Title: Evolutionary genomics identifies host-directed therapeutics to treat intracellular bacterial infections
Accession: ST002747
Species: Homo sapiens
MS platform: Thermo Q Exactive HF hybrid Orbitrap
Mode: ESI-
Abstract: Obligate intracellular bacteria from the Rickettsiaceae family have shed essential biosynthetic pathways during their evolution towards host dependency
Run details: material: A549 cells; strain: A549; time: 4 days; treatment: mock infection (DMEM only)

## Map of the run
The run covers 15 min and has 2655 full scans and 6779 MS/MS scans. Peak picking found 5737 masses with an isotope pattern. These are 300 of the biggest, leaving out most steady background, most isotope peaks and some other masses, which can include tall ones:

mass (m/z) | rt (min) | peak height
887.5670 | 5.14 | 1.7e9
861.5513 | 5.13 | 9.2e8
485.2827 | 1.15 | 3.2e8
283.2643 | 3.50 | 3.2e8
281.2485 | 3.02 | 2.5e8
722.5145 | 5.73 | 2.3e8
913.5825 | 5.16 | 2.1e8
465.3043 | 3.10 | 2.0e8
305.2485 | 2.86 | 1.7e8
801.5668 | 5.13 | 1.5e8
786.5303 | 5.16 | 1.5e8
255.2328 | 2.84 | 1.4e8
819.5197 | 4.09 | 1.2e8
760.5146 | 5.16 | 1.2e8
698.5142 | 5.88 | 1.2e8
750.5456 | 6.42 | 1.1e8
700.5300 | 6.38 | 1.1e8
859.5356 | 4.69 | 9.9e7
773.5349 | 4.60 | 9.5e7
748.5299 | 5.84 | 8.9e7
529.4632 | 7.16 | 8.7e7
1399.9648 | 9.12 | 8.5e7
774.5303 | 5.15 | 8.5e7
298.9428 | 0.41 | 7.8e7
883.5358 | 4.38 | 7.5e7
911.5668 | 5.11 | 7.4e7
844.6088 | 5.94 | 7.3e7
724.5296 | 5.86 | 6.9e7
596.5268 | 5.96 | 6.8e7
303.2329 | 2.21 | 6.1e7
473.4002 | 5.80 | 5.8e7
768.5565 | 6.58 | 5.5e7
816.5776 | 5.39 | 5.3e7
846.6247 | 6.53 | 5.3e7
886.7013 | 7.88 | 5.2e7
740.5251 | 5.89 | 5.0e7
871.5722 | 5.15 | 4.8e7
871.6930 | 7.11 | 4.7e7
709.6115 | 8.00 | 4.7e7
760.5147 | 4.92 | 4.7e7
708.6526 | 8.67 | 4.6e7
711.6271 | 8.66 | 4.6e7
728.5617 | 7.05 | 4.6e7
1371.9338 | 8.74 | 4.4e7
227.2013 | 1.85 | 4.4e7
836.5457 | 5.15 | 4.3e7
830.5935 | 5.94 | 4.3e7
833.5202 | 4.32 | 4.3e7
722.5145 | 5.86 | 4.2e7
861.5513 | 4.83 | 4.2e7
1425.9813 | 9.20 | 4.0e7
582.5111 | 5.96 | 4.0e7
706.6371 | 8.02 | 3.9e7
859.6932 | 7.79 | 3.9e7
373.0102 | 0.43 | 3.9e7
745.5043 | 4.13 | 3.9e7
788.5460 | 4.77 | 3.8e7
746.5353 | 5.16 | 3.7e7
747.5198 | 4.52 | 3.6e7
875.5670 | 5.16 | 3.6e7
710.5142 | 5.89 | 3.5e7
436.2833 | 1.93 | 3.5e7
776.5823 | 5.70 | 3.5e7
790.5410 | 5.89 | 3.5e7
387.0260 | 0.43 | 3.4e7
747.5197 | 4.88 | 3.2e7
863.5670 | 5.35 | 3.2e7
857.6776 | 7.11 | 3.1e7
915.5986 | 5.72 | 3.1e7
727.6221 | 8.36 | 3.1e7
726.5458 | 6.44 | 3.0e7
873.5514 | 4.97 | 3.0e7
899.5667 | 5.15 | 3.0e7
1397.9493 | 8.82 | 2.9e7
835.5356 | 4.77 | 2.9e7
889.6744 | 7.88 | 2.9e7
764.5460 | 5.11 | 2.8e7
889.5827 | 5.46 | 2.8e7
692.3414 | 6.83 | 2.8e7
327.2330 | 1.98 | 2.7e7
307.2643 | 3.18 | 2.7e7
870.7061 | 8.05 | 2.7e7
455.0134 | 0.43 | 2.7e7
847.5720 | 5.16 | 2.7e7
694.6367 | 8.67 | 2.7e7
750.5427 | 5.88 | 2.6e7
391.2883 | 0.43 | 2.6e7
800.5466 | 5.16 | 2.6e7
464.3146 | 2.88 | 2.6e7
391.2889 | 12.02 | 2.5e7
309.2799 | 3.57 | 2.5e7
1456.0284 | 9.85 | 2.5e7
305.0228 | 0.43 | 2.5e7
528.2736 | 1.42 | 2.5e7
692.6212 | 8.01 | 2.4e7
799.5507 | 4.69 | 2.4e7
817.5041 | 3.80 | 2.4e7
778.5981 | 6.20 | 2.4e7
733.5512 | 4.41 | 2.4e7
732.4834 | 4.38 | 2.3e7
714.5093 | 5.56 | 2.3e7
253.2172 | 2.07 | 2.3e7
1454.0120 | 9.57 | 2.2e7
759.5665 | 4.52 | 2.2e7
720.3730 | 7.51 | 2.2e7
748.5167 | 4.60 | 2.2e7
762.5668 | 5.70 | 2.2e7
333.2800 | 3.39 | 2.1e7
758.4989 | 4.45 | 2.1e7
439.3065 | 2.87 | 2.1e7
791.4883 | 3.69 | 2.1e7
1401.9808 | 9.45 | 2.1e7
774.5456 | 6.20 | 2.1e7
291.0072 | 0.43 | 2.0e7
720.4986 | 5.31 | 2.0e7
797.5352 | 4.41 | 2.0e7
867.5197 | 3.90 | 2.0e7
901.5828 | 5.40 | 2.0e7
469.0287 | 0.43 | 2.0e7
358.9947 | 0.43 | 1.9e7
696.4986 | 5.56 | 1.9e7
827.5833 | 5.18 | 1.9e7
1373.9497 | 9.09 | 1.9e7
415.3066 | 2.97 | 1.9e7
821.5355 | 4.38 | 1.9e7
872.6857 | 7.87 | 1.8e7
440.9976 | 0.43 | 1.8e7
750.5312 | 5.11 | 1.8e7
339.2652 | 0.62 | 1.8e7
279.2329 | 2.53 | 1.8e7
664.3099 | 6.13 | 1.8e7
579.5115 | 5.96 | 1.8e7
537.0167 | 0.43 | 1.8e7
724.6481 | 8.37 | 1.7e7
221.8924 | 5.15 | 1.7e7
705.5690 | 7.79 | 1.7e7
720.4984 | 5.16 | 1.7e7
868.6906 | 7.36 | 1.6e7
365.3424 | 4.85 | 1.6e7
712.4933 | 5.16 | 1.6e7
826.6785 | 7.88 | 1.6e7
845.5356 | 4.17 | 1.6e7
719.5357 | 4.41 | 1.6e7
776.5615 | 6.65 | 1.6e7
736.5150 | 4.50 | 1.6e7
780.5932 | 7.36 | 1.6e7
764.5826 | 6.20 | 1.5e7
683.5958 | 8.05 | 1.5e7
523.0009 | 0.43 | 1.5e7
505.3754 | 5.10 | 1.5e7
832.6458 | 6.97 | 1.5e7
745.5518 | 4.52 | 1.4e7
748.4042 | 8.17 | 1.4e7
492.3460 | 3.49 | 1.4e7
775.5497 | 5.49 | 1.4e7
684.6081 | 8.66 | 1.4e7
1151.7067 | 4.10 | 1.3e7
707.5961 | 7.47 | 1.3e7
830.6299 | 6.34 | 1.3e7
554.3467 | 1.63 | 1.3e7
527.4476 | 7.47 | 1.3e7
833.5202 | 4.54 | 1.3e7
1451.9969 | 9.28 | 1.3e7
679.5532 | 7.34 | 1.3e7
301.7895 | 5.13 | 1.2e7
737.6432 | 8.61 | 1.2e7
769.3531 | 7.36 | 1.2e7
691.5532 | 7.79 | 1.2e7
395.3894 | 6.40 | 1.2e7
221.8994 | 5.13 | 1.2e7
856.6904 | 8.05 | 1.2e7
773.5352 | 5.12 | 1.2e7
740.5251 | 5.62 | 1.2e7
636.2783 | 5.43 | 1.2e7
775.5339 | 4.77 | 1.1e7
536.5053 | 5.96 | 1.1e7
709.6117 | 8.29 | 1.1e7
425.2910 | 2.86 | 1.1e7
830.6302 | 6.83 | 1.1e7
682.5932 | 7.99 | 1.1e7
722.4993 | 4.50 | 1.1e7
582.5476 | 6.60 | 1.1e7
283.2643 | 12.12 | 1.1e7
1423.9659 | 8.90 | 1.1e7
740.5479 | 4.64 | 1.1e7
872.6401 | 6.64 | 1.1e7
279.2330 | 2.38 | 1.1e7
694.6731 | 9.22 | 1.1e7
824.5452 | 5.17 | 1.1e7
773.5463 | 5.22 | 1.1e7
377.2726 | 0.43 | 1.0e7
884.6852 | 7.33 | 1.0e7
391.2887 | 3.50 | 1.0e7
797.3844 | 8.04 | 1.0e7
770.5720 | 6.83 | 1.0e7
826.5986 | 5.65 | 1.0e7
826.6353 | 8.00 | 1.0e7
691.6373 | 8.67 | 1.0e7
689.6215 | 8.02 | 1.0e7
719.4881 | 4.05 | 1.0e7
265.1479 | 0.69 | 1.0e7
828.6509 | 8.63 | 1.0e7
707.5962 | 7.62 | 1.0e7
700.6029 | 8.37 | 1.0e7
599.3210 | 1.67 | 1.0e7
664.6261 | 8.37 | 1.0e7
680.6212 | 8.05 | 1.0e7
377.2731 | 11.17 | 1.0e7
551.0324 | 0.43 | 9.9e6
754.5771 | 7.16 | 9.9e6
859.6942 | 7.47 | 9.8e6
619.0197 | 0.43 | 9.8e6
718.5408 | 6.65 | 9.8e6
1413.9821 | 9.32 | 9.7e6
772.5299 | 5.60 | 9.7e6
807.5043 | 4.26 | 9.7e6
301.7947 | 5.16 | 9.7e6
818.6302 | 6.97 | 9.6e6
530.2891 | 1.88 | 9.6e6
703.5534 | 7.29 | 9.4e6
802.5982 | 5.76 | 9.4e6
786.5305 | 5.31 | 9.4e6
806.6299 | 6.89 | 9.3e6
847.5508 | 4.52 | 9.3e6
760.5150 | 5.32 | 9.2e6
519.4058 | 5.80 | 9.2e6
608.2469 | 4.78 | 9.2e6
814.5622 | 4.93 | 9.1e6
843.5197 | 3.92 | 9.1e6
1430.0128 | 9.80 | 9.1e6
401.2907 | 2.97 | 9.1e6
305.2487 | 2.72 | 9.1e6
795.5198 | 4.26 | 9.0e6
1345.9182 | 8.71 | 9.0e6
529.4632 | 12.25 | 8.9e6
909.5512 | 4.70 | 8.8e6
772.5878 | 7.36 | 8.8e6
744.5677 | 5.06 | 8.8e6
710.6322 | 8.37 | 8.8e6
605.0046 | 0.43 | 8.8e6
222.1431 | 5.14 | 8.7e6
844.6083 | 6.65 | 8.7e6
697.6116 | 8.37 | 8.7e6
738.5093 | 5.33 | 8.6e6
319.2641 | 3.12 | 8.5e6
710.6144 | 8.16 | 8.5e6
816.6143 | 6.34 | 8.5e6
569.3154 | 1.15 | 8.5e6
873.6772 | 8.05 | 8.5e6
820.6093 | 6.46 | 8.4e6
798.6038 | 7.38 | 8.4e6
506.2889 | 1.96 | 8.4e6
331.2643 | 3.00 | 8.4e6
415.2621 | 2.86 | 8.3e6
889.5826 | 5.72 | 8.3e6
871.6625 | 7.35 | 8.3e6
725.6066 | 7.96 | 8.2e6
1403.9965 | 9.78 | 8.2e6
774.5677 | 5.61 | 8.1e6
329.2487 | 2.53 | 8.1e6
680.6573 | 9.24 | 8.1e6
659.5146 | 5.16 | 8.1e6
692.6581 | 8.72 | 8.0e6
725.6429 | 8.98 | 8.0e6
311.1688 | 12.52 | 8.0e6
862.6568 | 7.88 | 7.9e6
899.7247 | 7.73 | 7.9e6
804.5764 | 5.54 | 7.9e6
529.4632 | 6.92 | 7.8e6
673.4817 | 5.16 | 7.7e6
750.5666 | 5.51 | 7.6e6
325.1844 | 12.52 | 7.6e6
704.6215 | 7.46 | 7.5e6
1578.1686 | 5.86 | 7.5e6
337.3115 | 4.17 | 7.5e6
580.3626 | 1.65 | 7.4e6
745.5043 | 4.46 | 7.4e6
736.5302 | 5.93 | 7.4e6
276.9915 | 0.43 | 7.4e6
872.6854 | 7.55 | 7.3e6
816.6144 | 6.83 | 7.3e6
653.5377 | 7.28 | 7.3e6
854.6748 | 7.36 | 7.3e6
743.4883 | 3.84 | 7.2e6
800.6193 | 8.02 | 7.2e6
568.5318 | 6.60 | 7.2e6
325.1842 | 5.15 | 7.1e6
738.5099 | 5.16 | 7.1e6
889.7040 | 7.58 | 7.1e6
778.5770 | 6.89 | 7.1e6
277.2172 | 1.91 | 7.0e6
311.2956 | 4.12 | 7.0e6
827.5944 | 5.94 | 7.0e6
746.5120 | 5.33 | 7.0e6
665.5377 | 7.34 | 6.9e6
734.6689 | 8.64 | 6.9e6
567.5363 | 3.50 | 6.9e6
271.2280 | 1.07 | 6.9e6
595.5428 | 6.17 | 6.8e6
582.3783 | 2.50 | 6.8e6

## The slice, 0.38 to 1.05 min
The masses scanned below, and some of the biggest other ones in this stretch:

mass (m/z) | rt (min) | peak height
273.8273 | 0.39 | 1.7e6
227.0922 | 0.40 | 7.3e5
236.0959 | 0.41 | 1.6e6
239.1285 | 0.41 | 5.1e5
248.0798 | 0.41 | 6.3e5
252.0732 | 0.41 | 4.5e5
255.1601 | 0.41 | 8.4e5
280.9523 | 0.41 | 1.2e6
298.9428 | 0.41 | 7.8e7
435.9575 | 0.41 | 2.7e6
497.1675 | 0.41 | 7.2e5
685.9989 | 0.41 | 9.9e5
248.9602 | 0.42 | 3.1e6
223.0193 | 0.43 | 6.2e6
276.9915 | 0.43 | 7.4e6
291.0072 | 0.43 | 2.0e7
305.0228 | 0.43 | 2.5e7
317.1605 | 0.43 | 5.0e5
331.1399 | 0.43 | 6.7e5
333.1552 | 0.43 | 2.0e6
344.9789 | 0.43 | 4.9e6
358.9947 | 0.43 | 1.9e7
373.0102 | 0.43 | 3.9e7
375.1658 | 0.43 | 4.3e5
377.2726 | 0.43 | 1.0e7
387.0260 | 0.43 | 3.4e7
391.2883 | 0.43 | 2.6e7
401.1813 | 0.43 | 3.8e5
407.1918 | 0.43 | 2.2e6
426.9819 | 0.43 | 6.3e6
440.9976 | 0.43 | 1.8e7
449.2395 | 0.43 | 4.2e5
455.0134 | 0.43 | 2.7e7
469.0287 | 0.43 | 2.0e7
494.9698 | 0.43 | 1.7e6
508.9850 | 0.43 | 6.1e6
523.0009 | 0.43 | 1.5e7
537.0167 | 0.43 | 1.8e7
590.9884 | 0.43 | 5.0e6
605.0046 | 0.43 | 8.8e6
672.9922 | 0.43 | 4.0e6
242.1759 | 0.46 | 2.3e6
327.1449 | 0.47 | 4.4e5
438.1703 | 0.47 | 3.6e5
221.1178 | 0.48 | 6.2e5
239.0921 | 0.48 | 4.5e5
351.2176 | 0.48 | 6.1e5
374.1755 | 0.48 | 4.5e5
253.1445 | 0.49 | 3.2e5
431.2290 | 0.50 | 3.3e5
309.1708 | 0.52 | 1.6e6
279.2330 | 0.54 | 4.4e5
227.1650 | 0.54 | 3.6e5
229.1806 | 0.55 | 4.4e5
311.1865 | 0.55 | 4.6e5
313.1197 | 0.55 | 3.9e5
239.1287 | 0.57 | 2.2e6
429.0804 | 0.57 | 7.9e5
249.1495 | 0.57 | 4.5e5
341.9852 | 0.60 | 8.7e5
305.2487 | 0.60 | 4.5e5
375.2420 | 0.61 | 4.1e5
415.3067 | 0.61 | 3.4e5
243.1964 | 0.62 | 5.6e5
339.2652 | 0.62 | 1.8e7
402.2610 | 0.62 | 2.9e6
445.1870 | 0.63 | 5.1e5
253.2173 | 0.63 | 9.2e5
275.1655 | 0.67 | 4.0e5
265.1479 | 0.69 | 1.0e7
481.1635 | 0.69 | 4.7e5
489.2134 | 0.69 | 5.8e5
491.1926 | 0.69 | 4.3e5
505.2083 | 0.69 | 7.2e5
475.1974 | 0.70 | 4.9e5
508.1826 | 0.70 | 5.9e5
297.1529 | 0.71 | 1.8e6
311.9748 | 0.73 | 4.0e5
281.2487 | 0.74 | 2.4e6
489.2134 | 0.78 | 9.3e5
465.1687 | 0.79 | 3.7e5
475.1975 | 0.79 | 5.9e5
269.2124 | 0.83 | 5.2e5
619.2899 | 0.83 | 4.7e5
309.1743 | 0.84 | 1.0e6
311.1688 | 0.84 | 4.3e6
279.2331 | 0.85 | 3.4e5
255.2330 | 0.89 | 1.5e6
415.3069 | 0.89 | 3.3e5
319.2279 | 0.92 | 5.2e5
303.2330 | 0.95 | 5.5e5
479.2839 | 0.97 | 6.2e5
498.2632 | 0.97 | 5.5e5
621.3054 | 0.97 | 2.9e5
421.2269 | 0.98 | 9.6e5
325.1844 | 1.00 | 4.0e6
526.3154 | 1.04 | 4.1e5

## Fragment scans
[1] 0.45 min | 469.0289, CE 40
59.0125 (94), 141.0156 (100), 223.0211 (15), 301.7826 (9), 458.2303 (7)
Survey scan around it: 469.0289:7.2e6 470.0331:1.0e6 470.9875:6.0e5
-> Likely salt cluster ion: C12H18O12Na5-.

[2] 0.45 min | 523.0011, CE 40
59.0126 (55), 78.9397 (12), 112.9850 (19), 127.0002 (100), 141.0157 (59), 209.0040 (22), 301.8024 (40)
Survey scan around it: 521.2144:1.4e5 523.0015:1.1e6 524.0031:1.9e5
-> Likely salt cluster ion: C12H15O12F3Na5-.

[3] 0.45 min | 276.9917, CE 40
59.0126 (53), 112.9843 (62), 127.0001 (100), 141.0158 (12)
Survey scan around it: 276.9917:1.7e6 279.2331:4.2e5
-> Likely magnesium adduct ion: MgC15H6O2Cl-.

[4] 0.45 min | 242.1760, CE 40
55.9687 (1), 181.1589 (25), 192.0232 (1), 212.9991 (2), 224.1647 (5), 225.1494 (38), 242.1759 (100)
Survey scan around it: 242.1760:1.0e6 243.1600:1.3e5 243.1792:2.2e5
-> Likely formula C13H25NO3 ([M-H]-, ion C13H24NO3-). Likely class: Fatty Acyls.
Peak assignments:
- 181.1589 C12H21O-
- 224.1647 C13H22NO2-
- 225.1494 C13H21O3-
- 242.1759 precursor
Structure candidates for C13H25NO3 [M-H]-, most likely first:
- 13-amino-13-oxotridecanoic acid, NC(=O)CCCCCCCCCCCC(=O)O (in silico) 17%
- something else 83%

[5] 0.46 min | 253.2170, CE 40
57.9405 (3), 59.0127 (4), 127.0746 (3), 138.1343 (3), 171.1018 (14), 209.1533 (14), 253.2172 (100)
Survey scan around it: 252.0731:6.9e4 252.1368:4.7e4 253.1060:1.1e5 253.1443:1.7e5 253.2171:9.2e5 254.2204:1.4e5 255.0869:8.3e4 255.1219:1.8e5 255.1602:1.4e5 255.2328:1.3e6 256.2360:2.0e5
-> The ion is C16H29O2-. A better scan would help confirm this.

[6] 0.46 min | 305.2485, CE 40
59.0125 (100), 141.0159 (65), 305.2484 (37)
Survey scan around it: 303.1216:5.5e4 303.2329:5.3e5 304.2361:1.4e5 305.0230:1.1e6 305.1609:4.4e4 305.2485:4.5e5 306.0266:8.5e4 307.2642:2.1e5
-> Ion formula probably C20H33O2-. A better scan would help confirm this. The spectrum may be mixed.

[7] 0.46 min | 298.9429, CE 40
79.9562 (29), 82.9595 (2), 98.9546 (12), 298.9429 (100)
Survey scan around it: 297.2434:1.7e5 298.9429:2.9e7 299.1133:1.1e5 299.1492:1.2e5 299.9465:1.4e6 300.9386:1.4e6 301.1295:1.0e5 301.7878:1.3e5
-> Reads as inorganic or metal-containing ion.

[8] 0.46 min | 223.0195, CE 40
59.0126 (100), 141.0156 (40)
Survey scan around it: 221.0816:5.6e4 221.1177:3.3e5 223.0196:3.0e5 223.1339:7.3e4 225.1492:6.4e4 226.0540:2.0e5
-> Likely salt cluster ion: C6H9O6Na2-. A better scan would help confirm this.

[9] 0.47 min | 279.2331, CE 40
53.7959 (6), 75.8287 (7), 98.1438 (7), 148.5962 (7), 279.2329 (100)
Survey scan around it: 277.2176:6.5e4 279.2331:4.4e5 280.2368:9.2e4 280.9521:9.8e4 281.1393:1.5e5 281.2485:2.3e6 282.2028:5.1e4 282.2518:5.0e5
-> Ion formula probably C18H31O2-. A better scan would help confirm this.

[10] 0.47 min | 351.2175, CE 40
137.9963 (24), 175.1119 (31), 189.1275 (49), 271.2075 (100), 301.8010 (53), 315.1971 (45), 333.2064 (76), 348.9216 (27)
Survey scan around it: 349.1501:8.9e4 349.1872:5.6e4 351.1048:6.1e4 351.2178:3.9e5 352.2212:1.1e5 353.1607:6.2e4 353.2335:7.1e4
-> Tentatively Prostaglandin E2, CCCCCC(O)C=CC1C(O)CC(=O)C1CC=CCCCC(=O)O or a related isomer (C20H32O5, [M-H]-). Likely class: Fatty Acyls.
Peak assignments:
- 175.1119 C12H15O-
- 189.1275 C13H17O-
- 271.2075 C19H27O-
- 315.1971 C20H27O3-
- 333.2064 C20H29O4-
Structure candidates for C20H32O5 [M-H]-, most likely first:
- Prostaglandin E2, CCCCCC(O)C=CC1C(O)CC(=O)C1CC=CCCCC(=O)O 28%
- CCCCCC(O)C=CC1C(O)CC2COC(=CCCCC(=O)O)C21 17%
- PGI2, CCCCCC(O)C=CC1C(O)CC2OC(=CCCCC(=O)O)CC21 7%
- CCCCCC(O)C=CC1C(O)C2OC2C1CC=CCCCC(=O)O 4%
- Prostaglandin H2, CCCCCC(O)C=CC1C2CC(OO2)C1CC=CCCCC(=O)O 4%
- something else 40%

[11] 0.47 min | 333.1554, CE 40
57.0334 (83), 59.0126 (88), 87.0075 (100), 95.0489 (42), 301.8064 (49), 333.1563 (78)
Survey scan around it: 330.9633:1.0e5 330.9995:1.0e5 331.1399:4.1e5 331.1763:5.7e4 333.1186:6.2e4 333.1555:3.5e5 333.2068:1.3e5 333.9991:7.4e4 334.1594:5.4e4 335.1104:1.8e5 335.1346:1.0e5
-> The ion is C15H25O8-. A better scan would help confirm this.

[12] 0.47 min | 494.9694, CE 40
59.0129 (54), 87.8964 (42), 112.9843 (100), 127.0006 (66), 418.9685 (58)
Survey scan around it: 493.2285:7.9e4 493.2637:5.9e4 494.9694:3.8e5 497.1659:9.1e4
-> Reads as inorganic or metal-containing ion.

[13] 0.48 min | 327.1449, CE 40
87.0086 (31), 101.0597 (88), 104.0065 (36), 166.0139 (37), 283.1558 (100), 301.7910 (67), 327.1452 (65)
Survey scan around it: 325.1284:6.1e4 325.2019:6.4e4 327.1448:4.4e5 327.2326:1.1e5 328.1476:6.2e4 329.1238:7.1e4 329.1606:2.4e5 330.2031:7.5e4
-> Ion formula probably C16H23O7-. A better scan would help confirm this.

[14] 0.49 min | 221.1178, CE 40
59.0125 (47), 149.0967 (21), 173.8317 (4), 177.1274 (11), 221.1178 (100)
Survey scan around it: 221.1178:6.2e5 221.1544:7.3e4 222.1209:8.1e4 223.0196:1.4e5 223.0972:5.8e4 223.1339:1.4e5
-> Likely formula C13H18O3 ([M-H]-, ion C13H17O3-).

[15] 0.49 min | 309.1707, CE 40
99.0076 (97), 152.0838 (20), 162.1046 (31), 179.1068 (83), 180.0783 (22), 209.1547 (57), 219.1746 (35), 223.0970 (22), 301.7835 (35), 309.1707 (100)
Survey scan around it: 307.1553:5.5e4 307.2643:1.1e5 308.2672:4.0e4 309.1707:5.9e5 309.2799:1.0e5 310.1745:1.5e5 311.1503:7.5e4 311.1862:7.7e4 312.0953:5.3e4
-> Likely formula C17H26O5 ([M-H]-, ion C17H25O5-).
Peak assignments:
- 152.0838 C9H12O2-•
- 162.1046 C11H14O-•
- 179.1068 C11H15O2-
- 180.0783 C10H12O3-•
- 209.1547 C13H21O2-
- 219.1746 C15H23O-
- 223.0970 C12H15O4-
- 309.1707 precursor
Structure candidates for C17H26O5 [M-H]-, most likely first:
- CCCCC12CCC3C(C)CCC4CC(=O)OC(O1)C43OO2 6%
- CC(C)CC12CCC3C(C)CCC4CC(=O)OC(O1)C43OO2 4%
- something else 90%

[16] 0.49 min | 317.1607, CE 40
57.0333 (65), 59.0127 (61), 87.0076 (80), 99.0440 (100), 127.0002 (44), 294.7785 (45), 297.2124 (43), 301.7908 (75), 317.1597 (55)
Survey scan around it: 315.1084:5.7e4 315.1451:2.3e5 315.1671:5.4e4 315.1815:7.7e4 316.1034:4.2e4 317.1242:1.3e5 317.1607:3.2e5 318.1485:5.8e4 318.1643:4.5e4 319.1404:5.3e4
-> The ion is C15H25O7-. A better scan would help confirm this.

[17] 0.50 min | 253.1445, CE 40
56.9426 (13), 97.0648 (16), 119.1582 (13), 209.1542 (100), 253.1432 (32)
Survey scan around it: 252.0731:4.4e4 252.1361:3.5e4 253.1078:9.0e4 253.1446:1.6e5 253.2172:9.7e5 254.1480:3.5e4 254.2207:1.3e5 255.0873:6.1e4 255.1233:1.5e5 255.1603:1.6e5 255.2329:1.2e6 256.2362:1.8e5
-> Ion formula probably C14H21O4-. The spectrum may be mixed.
Peak assignments:
- 209.1542 C13H21O2-
- 253.1432 precursor
Structure candidates for C14H22O4 [M-H]-, most likely first:
- C=C1C(=O)OC(CCCCCCCC)C1C(=O)O 27%
- something else 73%

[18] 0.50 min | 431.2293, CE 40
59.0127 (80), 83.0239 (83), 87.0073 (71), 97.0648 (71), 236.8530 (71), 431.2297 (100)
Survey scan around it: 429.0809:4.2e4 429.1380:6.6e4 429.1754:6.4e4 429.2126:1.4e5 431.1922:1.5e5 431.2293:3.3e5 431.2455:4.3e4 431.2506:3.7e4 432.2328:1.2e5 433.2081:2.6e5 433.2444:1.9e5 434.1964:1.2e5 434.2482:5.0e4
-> Ion formula probably C21H35O9-. The call may need more than this one scan.

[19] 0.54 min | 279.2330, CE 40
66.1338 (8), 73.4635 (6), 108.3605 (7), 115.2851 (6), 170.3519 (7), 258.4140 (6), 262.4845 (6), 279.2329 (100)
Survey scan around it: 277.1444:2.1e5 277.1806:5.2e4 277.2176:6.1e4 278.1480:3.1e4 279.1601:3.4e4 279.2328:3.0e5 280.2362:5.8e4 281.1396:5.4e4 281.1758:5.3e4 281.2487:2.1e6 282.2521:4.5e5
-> Ion formula probably C18H31O2-. A better scan would help confirm this.

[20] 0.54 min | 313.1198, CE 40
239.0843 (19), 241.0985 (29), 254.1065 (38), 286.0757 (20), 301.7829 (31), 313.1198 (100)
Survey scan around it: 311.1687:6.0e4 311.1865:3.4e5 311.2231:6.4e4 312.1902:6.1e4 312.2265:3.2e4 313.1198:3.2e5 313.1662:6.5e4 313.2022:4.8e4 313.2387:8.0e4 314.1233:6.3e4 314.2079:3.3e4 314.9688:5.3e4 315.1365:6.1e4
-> Ion formula probably C17H17N2O4-.

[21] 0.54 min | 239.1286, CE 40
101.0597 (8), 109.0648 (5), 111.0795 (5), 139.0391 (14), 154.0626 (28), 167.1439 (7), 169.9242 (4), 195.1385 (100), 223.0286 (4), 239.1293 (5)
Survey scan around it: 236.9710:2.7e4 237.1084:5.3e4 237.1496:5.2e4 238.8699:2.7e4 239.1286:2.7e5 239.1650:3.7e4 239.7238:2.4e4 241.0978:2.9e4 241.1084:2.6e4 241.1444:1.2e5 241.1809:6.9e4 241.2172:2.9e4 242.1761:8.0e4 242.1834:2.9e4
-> Likely formula C13H20O4 ([M-H]-, ion C13H19O4-).
Peak assignments:
- 109.0648 C7H9O-
- 139.0391 C7H7O3-
- 154.0626 C8H10O3-•
- 167.1439 C11H19O-
- 195.1385 C12H19O2-
- 239.1293 precursor
Structure candidates for C13H20O4 [M-H]-, most likely first:
- CC(C)CC(=O)C1=C(O)C(CC(C)C)OC1=O 7%
- CC(C)(C)C(=O)C1(O)OC(=O)C=C1C(C)(C)C (in silico) 7%
- something else 86%

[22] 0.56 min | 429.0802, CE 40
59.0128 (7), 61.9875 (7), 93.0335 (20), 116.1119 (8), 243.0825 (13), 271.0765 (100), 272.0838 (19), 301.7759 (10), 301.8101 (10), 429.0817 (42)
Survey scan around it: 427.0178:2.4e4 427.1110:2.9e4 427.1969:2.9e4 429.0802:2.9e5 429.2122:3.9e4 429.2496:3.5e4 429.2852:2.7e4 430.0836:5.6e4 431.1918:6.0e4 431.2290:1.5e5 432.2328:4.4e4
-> Formula candidates: C20H18ClN4O3S-, score 0.11.

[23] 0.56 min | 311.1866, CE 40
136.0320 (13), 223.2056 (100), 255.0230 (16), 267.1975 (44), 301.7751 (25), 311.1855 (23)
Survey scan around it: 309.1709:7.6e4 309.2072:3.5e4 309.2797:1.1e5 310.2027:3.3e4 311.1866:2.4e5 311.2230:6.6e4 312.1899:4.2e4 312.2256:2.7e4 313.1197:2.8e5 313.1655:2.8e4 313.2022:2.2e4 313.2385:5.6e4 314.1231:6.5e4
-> Likely formula C17H28O5 ([M-H]-, ion C17H27O5-).
Peak assignments:
- 223.2056 C15H27O-
- 311.1855 precursor
Structure candidates for C17H28O5 [M-H]-, most likely first:
- COC(C)(C)CCCC(C)CC=C(C(=O)O)C(C)=CC(=O)O 41%
- something else 59%

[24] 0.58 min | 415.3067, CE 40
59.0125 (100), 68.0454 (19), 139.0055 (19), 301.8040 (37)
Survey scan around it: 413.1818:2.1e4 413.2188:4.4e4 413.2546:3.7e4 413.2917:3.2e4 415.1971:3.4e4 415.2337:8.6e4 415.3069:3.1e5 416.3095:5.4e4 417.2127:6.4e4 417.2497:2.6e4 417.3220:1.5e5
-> Ion formula probably C23H43O6-. A better scan would help confirm this.

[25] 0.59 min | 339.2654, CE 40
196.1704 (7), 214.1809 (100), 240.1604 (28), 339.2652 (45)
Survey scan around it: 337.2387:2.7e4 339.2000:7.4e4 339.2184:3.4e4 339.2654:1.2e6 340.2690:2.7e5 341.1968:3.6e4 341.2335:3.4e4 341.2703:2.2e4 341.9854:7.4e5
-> The ion is C19H35N2O3-. May be an in-source fragment.
Peak assignments:
- 196.1704 C12H22NO-
- 214.1809 C12H24NO2-
- 240.1604 C13H22NO3-
- 339.2652 precursor

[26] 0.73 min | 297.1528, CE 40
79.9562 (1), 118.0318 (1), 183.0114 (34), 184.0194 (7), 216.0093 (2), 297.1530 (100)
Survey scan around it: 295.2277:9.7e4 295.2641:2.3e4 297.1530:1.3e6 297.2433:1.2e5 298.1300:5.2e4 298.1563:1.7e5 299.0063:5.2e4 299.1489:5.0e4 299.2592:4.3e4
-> Likely formula C16H26O3S ([M-H]-, ion C16H25O3S-). Likely class: Benzene and substituted derivatives.
Peak assignments:
- 183.0114 C8H7O3S-
- 184.0194 C8H8O3S-•
- 297.1530 precursor
Structure candidates for C16H26O3S [M-H]-, most likely first:
- 4-decan-3-ylbenzenesulfonic acid, CCCCCCCC(CC)c1ccc(S(=O)(=O)O)cc1 19%
- 4-decan-2-ylbenzenesulfonic acid, CCCCCCCCC(C)c1ccc(S(=O)(=O)O)cc1 7%
- 4-decylbenzenesulfonic acid, CCCCCCCCCCc1ccc(S(=O)(=O)O)cc1 5%
- 4-decan-5-ylbenzenesulfonic acid, CCCCCC(CCCC)c1ccc(S(=O)(=O)O)cc1 4%
- C10-LAS, CCCCCCC(CCC)c1ccc(S(=O)(=O)O)cc1 4%
- something else 61%

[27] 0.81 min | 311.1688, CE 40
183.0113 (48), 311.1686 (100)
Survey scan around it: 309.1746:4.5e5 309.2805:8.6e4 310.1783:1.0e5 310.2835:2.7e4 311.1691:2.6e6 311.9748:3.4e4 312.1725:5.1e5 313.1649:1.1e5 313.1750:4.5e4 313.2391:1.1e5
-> Likely formula C17H28O3S ([M-H]-, ion C17H27O3S-). Likely class: Benzene and substituted derivatives.
Peak assignments:
- 183.0113 C8H7O3S-
- 311.1686 precursor
Structure candidates for C17H28O3S [M-H]-, most likely first:
- 4-undecan-3-ylbenzenesulfonic acid, CCCCCCCCC(CC)c1ccc(S(=O)(=O)O)cc1 13%
- 4-undecan-6-ylbenzenesulfonic acid, CCCCCC(CCCCC)c1ccc(S(=O)(=O)O)cc1 11%
- C11-LAS, CCCCCCC(CCCC)c1ccc(S(=O)(=O)O)cc1 7%
- 4-undecan-2-ylbenzenesulfonic acid, CCCCCCCCCC(C)c1ccc(S(=O)(=O)O)cc1 7%
- something else 62%

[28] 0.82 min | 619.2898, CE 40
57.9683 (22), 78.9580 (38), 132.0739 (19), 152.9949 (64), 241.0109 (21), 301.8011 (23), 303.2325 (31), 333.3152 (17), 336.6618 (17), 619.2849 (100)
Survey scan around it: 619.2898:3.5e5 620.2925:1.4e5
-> Lipid: LPI 20:4 (C29H49O12P, [M-H]-).
Peak assignments:
- 78.9580 O3P-
- 152.9949 C3H6O5P-
- 241.0109 C6H10O8P-
- 303.2325 C20H31O2-
- 333.3152 C23H41O-
- 619.2849 precursor

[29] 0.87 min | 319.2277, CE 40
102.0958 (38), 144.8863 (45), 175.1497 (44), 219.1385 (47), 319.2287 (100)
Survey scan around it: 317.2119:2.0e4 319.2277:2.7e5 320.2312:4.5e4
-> Ion formula probably C20H31O3-.
Peak assignments:
- 175.1497 C13H19-
- 219.1385 C14H19O2-
- 319.2287 precursor

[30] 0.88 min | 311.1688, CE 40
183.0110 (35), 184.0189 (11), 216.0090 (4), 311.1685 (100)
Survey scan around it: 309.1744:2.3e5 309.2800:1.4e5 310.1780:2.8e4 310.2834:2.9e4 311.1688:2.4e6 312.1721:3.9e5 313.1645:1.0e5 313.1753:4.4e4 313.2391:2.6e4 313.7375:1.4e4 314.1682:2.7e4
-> [M-H]- of C17H28O3S; probably C11-LAS, CCCCCCC(CCCC)c1ccc(S(=O)(=O)O)cc1 or a near isomer. Likely class: Benzene and substituted derivatives. A better scan would help confirm this.
Peak assignments:
- 183.0110 C8H7O3S-
- 184.0189 C8H8O3S-•
- 311.1685 precursor

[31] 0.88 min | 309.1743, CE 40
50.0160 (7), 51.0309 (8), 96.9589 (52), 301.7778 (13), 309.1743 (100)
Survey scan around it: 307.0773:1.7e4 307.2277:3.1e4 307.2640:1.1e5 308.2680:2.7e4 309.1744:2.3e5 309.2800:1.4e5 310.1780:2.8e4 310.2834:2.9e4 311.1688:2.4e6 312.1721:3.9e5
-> The ion is C14H29O5S-. A better scan would help confirm this.

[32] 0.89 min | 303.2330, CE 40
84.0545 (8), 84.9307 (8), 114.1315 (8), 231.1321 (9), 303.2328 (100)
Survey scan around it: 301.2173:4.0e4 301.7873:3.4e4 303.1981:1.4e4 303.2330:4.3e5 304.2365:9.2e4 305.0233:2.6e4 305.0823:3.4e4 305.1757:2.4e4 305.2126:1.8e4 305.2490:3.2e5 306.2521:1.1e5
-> Ion formula probably C20H31O2-.

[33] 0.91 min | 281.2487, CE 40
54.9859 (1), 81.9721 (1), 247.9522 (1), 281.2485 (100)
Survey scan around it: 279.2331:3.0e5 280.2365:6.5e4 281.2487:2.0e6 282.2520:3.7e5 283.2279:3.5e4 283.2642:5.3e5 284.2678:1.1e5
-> Ion formula probably C18H33O2-.

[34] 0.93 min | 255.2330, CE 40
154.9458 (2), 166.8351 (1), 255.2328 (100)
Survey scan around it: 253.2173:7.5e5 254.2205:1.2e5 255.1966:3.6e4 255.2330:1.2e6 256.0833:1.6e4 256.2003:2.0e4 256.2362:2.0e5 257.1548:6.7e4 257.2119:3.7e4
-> Ion formula probably C16H31O2-. A better scan would help confirm this.

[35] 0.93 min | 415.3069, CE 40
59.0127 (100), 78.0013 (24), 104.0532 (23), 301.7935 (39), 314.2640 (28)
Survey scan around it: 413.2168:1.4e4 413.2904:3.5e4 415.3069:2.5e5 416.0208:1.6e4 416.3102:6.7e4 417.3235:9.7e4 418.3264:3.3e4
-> Ion formula probably C23H43O6-. A better scan would help confirm this.

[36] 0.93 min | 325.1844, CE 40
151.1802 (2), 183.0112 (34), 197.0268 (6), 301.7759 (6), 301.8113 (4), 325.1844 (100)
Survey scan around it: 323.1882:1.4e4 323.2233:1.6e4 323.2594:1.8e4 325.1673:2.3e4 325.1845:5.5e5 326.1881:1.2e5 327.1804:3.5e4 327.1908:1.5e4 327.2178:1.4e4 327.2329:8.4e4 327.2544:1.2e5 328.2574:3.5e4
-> Tentatively Dodecylbenzenesulfonic acid, CCCCCCCCCCCCc1ccc(S(=O)(=O)O)cc1 or a related isomer (C18H30O3S, [M-H]-). Likely class: Benzene and substituted derivatives.
Peak assignments:
- 183.0112 C8H7O3S-
- 197.0268 C9H9O3S-
- 325.1844 precursor
Structure candidates for C18H30O3S [M-H]-, most likely first:
- Dodecylbenzenesulfonic acid, CCCCCCCCCCCCc1ccc(S(=O)(=O)O)cc1 48%
- something else 52%

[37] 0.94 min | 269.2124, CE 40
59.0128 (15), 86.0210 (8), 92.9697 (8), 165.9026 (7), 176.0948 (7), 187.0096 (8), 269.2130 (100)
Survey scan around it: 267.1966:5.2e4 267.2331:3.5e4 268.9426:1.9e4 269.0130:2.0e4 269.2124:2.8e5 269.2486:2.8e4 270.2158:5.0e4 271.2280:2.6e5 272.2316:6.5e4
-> Ion formula probably C16H29O3-. A better scan would help confirm this.

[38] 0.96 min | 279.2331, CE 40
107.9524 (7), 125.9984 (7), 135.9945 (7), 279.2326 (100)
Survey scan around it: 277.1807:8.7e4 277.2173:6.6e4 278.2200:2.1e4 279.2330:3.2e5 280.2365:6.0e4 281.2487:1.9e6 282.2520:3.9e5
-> Ion formula probably C18H31O2-. A better scan would help confirm this.

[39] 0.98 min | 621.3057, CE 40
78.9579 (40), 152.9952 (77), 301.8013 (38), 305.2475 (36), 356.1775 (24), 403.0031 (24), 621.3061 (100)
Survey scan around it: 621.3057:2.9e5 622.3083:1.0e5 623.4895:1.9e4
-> A weak lead: LPI 20:3, C29H51O12P, [M-H]-.

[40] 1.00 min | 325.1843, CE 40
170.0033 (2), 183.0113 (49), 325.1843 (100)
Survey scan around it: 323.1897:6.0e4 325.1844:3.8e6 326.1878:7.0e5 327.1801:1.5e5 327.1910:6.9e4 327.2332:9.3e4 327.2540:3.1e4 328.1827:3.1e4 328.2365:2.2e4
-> Likely formula C18H30O3S ([M-H]-, ion C18H29O3S-). Likely class: Benzene and substituted derivatives.
Peak assignments:
- 183.0113 C8H7O3S-
- 325.1843 precursor
Structure candidates for C18H30O3S [M-H]-, most likely first:
- 4-dodecan-6-ylbenzenesulfonic acid, CCCCCCC(CCCCC)c1ccc(S(=O)(=O)O)cc1 24%
- 4-dodecan-3-ylbenzenesulfonic acid, CCCCCCCCCC(CC)c1ccc(S(=O)(=O)O)cc1 13%
- 4-dodecan-5-ylbenzenesulfonic acid, CCCCCCCC(CCCC)c1ccc(S(=O)(=O)O)cc1 11%
- Dodecylbenzenesulfonic acid, CCCCCCCCCCCCc1ccc(S(=O)(=O)O)cc1 5%
- 4-dodecan-4-ylbenzenesulfonic acid, CCCCCCCCC(CCC)c1ccc(S(=O)(=O)O)cc1 4%
- something else 43%

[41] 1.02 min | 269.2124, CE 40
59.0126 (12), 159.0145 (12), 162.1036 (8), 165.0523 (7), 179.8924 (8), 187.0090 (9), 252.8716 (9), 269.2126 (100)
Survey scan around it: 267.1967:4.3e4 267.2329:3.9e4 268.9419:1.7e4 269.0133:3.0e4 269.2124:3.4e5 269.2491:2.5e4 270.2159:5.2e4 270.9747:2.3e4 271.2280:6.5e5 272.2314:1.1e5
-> Ion formula probably C16H29O3-. A better scan would help confirm this.

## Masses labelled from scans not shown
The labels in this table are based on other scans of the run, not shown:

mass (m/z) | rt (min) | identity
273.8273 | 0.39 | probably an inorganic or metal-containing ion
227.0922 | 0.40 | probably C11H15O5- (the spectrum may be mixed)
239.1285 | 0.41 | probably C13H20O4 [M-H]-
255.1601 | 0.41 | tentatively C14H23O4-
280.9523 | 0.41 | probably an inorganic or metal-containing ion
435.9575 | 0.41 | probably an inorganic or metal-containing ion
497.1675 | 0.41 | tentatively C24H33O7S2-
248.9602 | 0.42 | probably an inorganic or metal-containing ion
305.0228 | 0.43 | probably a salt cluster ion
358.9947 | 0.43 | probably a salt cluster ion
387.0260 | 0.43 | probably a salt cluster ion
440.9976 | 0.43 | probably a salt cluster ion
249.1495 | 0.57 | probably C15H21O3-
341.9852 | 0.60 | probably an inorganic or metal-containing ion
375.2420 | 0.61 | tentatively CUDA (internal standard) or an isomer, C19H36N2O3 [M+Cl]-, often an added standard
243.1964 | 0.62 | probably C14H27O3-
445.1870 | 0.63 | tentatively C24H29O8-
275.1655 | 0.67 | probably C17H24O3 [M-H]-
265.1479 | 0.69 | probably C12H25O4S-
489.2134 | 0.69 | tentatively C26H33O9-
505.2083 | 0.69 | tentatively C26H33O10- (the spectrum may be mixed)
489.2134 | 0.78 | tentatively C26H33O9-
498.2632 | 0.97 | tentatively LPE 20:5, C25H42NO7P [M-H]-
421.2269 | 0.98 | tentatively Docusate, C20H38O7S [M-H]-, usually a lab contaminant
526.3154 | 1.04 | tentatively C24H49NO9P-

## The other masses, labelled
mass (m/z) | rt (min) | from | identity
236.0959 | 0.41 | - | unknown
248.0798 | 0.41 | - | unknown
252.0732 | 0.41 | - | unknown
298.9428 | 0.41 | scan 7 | probably an inorganic or metal-containing ion
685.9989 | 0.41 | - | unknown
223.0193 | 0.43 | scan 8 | probably a salt cluster ion
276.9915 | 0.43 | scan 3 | probably a magnesium adduct ion
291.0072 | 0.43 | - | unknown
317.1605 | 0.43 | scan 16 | probably C15H25O7-
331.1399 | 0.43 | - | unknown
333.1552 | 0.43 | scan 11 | probably C15H25O8-
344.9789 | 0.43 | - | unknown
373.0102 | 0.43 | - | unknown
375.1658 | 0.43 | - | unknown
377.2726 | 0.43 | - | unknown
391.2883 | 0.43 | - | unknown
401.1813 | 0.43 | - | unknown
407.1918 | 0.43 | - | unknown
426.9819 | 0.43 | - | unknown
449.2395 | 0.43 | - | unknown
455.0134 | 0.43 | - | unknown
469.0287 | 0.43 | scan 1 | probably a salt cluster ion
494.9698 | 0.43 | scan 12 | probably an inorganic or metal-containing ion
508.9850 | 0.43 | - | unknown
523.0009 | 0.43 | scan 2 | probably a salt cluster ion
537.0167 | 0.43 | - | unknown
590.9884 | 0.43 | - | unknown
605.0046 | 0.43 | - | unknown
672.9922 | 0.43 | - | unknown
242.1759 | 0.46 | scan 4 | probably C13H25NO3 [M-H]-
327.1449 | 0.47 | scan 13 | tentatively C16H23O7-
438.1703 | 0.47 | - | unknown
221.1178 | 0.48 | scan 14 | probably C13H18O3 [M-H]-
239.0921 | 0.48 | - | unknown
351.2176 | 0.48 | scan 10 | tentatively Prostaglandin E2 or an isomer, C20H32O5 [M-H]-
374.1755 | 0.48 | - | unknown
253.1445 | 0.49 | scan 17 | tentatively C14H21O4- (the spectrum may be mixed)
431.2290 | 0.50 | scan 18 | tentatively C21H35O9-
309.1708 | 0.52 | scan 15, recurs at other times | probably C17H26O5 [M-H]- (perhaps background, or a peak's tail)
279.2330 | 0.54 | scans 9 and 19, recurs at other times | tentatively C18H31O2- (perhaps background, or a peak's tail)
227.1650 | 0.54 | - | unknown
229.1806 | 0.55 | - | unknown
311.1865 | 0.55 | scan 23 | probably C17H28O5 [M-H]-
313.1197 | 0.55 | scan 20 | tentatively C17H17N2O4-
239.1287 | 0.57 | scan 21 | probably C13H20O4 [M-H]-
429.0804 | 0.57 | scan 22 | unknown
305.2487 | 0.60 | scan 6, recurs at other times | tentatively C20H33O2- (the spectrum may be mixed) (perhaps background, or a peak's tail)
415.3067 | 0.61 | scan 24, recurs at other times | tentatively C23H43O6- (perhaps background, or a peak's tail)
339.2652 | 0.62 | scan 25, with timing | probably [M-H]- of the molecule that gives 375.2420 (tentatively CUDA (internal standard) or an isomer), often an added standard
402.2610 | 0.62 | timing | probably [M+NO3]- of the molecule that gives 375.2420 (tentatively CUDA (internal standard) or an isomer), often an added standard
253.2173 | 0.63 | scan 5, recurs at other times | probably C16H29O2- (perhaps background, or a peak's tail)
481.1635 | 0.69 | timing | probably [M+Cl]- of the molecule that gives 505.2083 (tentatively C24H30O8)
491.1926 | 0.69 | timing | probably [M+HCOO]- of the molecule that gives 505.2083 (tentatively C24H30O8)
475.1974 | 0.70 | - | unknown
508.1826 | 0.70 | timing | probably [M+NO3]- of the molecule that gives 505.2083 (tentatively C24H30O8)
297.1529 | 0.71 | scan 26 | probably C16H26O3S [M-H]-
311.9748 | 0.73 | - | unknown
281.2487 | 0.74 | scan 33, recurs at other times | tentatively C18H33O2- (perhaps background, or a peak's tail)
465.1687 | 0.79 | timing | probably [M+Cl]- of the molecule that gives 489.2134 (tentatively C24H30O7)
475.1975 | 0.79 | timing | probably [M+HCOO]- of the molecule that gives 489.2134 (tentatively C24H30O7)
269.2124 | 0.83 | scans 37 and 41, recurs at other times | tentatively C16H29O3- (perhaps background, or a peak's tail)
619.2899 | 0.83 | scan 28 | LPI 20:4, C29H49O12P [M-H]-
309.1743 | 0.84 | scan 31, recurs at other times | probably C14H29O5S- (perhaps background, or a peak's tail)
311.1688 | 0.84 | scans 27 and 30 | likely C11-LAS or an isomer, C17H28O3S [M-H]-, usually a lab contaminant
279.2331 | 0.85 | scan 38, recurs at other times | tentatively C18H31O2- (perhaps background, or a peak's tail)
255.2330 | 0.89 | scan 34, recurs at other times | tentatively C16H31O2- (perhaps background, or a peak's tail)
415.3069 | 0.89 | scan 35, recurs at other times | tentatively C23H43O6- (perhaps background, or a peak's tail)
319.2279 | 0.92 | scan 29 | tentatively C20H31O3-
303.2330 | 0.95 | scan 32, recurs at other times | tentatively C20H31O2- (perhaps background, or a peak's tail)
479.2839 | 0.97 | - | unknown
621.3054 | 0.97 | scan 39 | tentatively LPI 20:3, C29H51O12P [M-H]-
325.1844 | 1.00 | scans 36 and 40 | tentatively Dodecylbenzenesulfonic acid or an isomer, C18H30O3S [M-H]-, usually a lab contaminant

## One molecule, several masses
- At 0.61 min, 3 masses probably come from one molecule, tentatively CUDA (internal standard) or an isomer (C19H36N2O3), often an added standard: 375.2420 [M+Cl]-, 339.2652 [M-H]- and 402.2610 [M+NO3]-.
- At 0.69 min, 4 masses probably come from one molecule, C24H30O8: 505.2083 [M+CH3COO]-, 491.1926 [M+HCOO]-, 481.1635 [M+Cl]- and 508.1826 [M+NO3]-.
- At 0.78 min, 3 masses probably come from one molecule, C24H30O7: 489.2134 [M+CH3COO]-, 475.1975 [M+HCOO]- and 465.1687 [M+Cl]-.